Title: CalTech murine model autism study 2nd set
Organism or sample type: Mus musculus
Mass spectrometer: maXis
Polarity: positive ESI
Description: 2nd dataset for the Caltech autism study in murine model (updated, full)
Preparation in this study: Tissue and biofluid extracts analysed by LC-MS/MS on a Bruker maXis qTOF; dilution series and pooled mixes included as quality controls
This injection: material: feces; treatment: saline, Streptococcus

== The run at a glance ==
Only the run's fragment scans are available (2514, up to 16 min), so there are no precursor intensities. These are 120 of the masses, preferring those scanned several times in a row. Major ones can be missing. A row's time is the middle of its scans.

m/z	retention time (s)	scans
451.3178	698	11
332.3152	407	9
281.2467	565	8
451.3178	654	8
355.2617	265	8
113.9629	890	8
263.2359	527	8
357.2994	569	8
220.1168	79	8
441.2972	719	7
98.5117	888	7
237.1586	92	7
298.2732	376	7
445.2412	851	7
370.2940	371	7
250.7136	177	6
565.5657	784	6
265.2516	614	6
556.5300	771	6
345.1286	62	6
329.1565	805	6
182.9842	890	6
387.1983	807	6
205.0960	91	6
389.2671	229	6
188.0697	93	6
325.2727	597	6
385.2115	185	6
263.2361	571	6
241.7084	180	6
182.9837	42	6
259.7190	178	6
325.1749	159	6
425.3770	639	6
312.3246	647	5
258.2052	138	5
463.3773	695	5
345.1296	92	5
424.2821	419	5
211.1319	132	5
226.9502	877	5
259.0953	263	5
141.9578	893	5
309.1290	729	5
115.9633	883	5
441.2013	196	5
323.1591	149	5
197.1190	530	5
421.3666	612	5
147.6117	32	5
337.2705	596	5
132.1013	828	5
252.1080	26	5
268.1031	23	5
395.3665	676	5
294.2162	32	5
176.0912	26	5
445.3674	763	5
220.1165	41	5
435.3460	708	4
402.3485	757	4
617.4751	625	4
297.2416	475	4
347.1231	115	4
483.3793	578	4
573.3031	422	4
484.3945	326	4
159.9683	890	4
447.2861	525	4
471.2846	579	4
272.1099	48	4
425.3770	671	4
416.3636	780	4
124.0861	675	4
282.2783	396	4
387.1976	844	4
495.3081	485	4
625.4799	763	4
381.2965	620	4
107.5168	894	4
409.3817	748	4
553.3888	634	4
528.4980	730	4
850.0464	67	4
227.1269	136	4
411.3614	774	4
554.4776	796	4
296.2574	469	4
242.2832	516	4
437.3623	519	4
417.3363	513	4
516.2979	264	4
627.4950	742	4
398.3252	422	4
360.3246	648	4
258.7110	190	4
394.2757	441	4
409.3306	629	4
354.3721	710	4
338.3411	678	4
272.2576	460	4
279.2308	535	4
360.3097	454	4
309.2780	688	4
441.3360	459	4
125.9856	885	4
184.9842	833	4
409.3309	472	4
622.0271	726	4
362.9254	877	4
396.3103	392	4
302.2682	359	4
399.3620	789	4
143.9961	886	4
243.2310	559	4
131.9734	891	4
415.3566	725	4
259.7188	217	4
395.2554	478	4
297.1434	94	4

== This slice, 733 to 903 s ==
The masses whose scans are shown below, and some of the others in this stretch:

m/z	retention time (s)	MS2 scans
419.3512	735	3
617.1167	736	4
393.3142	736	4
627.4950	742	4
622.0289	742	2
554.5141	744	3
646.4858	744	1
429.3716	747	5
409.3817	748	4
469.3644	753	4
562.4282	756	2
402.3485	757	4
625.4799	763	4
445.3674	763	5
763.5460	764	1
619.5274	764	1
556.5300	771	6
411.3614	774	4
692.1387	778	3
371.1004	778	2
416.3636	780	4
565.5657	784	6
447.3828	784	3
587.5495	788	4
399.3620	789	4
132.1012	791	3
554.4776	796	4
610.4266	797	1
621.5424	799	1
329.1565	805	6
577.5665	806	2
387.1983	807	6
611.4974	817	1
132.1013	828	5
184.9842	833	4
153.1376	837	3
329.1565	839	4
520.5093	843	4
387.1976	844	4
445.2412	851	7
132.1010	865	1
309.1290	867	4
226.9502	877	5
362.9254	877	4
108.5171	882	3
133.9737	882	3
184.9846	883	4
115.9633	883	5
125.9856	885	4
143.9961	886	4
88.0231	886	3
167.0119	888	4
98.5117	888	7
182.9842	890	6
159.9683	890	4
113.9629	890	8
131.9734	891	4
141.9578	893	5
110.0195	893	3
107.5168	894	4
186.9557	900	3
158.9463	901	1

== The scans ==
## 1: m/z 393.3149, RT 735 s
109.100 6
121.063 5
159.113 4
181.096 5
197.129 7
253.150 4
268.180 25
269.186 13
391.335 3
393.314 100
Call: Best ion formula, uncertain: C28H41O+.

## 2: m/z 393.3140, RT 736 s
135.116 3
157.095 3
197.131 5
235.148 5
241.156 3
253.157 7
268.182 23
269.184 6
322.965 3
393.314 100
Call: Best ion formula, uncertain: C28H41O+.
Peaks: 135.116: C10H15+ | 197.131: C15H17+ loss of C13H24O | 253.157: C18H21O+ loss of C10H20 | 268.182: C19H24O+• | 393.314: C28H41O+ (precursor)
Ranked candidates: Ergosterol peroxide, CC(C)C(C)C=CC(C)C1CCC2C1(C)CCC1C23C=CC2(CC(O)CCC12C)OO3 as [M+H-2H2O]+ (26%) | Ananstrep C, CC(C)C(C)C=CC(C)C1CCC2C3=C(CCC21C)C1(C)CCC(O)CC12OC2C3O as [M+H-2H2O]+ (3%) | C=C1C(c2cc3c(cc2C)OC(C)(C)C=C3)=CC(C)(CCCCCC)CC1(C)C as [M+H]+ (3%) | none of these (68%)

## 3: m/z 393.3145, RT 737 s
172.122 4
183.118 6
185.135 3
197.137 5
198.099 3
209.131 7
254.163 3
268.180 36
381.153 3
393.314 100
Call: Best ion formula, uncertain: C28H41O+.
Peaks: 209.131: C16H17+ loss of C12H24O | 268.180: C19H24O+• | 393.314: C28H41O+ (precursor)
Ranked candidates for C28H40O [M+H]+: CC(C)C(C)C=CC(C)C1CCC2C3=C(C=CC21C)C1(C)CCC(O)C=C1C=C3 (5%) | Citreoanthrasteroide B, Cc1c2c(cc3c1CC(O)CC3)C1CCC(C(C)C=CC(C)C(C)C)C1(C)C=C2 (4%) | C=C(C=CC(C)C1CCC2C3=CC=C4CCCCC4(C)C3CCC21C)C(C)C=O (3%) | none of these (88%)

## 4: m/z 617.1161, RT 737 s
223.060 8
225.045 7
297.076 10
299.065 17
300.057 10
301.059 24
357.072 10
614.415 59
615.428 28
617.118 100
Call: No confident formula. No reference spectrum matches.

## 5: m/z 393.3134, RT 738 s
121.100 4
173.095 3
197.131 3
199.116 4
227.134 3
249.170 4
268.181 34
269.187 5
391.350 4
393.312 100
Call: Best ion formula, uncertain: C28H41O+. A better scan would help confirm this.
Peaks: 173.095: C12H13O+ | 197.131: C15H17+ loss of C13H24O | 268.181: C19H24O+• | 393.312: C28H41O+ (precursor)
Ranked candidates: Ergosterol peroxide, CC(C)C(C)C=CC(C)C1CCC2C1(C)CCC1C23C=CC2(CC(O)CCC12C)OO3 as [M+H-2H2O]+ (22%) | ergosta-4,6,8,22-tetraen-3-one, CC(C)C(C)C=CC(C)C1CCC2C3=C(CCC21C)C1(C)CCC(=O)C=C1C=C3 as [M+H]+ (4%) | none of these (74%)

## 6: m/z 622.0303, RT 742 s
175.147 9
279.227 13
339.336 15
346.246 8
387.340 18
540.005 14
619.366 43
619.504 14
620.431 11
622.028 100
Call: No confident formula. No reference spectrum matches.

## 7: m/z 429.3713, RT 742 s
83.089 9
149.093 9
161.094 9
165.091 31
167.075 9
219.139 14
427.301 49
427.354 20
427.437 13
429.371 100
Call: Best ion formula, uncertain: C29H49O2+.

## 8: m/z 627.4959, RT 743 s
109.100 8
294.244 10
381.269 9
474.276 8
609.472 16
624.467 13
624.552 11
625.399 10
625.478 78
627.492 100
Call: Best ion formula, uncertain: C35H67N2O7+. A better scan would help confirm this.

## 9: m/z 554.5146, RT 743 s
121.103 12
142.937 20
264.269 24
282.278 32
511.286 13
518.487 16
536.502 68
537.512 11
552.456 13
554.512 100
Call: Best ion formula, uncertain: C34H68NO4+.

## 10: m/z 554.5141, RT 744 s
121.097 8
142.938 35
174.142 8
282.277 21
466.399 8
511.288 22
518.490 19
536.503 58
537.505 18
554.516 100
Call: Losses from the precursor: H2O to 536.503, 2 H2O to 518.490. No confident formula. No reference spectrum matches.

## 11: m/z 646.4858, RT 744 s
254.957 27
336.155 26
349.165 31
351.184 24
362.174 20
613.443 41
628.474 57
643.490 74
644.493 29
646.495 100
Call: Losses from the precursor: H2O to 628.474. No confident formula. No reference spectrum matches.

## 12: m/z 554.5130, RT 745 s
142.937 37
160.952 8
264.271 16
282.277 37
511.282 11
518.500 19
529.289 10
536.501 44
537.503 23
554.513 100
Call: A weak lead: Cer 34:1;O3, C34H67NO4, [M+H]+.

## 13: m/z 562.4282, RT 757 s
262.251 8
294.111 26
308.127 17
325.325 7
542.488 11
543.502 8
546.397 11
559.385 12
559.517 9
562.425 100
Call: No confident formula. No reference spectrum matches.

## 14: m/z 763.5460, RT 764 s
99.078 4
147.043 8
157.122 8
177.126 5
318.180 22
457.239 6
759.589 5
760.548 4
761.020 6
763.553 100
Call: By mass alone: 157.122 C9H17O2+. No confident formula. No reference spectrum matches.

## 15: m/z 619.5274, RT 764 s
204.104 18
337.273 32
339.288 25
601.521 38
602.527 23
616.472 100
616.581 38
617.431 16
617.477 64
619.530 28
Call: Best ion formula, uncertain: C39H71O5+. Some main peaks are unassigned, so the spectrum may be mixed.

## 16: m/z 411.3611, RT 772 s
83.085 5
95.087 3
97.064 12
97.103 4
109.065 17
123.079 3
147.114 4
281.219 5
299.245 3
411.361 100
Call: Best ion formula, uncertain: C29H47O+. A better scan would help confirm this.

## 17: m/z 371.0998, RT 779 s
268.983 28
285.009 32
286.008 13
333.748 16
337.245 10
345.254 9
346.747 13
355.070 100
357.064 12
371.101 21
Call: Likely siloxane background ion. A better scan would help confirm this.

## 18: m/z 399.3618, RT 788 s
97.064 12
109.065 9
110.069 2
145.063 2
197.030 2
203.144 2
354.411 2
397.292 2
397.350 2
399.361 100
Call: Likely formula C28H46O ([M+H]+, ion C28H47O+).

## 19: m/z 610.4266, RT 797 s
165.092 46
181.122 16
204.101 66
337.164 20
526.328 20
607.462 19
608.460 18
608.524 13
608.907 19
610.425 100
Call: No confident formula. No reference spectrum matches.

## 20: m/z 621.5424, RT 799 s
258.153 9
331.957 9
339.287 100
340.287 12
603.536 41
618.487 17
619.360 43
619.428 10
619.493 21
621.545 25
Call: Likely formula C39H72O5 ([M+H]+, ion C39H73O5+).

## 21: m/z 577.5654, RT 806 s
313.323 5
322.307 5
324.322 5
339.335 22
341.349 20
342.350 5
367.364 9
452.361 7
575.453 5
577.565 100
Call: No confident formula. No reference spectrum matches.

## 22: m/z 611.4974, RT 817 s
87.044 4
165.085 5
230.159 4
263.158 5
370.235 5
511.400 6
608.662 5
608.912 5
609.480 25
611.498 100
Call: By mass alone: 87.044 C4H7O2+. No confident formula. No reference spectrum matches.

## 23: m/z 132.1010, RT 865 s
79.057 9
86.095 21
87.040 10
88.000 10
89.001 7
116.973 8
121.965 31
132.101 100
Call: Best ion formula, uncertain: C6H14NO2+. A better scan would help confirm this.

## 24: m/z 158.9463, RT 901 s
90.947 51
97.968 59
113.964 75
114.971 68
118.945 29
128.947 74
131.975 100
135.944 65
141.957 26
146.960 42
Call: Likely inorganic or metal-containing ion.

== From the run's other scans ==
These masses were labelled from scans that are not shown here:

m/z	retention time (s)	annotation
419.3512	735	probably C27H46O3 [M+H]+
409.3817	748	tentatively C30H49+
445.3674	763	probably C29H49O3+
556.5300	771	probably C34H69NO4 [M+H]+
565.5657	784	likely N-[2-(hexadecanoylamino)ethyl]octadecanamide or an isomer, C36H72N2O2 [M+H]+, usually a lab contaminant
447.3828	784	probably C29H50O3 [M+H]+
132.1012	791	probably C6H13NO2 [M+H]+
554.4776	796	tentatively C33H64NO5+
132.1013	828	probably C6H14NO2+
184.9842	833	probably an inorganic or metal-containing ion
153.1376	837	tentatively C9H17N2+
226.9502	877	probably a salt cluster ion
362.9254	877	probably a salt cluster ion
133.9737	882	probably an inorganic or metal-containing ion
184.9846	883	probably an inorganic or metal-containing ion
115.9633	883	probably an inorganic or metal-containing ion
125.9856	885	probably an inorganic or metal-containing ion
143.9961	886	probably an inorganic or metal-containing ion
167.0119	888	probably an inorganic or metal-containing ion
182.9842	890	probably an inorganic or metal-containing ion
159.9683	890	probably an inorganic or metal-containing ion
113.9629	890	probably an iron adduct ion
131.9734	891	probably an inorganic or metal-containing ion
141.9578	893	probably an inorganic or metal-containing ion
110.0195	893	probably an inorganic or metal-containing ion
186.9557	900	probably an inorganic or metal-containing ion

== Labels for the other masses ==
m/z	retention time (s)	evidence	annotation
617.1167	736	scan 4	unknown
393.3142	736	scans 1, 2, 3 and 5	tentatively C28H41O+
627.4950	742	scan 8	tentatively C35H67N2O7+
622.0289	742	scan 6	unknown
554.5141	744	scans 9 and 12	tentatively Cer 34:1;O3, C34H67NO4 [M+H]+
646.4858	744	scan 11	unknown
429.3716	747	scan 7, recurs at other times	tentatively C29H49O2+ (perhaps background, or a peak's tail)
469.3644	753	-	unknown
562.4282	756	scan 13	unknown
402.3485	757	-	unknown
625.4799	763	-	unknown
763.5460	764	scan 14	unknown
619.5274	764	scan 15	tentatively C39H71O5+ (the spectrum may be mixed)
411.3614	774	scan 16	tentatively C29H47O+
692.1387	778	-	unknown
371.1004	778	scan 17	probably a siloxane background ion
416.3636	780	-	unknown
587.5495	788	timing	probably [M+Na]+ of the molecule that gives 565.5657 (likely N-[2-(hexadecanoylamino)ethyl]octadecanamide or an isomer), usually a lab contaminant
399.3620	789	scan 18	probably C28H46O [M+H]+
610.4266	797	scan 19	unknown
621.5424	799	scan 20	probably C39H72O5 [M+H]+
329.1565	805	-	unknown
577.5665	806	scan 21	unknown
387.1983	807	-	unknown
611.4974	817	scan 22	unknown
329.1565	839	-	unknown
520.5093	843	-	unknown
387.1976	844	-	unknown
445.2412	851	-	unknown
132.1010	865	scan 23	tentatively C6H14NO2+
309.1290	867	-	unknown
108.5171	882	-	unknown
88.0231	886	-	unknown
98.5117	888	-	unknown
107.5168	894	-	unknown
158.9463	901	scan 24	probably an inorganic or metal-containing ion

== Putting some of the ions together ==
- At 784 s, 2 masses probably come from one molecule, likely N-[2-(hexadecanoylamino)ethyl]octadecanamide or an isomer (C36H72N2O2), usually a lab contaminant: 565.5657 [M+H]+ and 587.5495 [M+Na]+.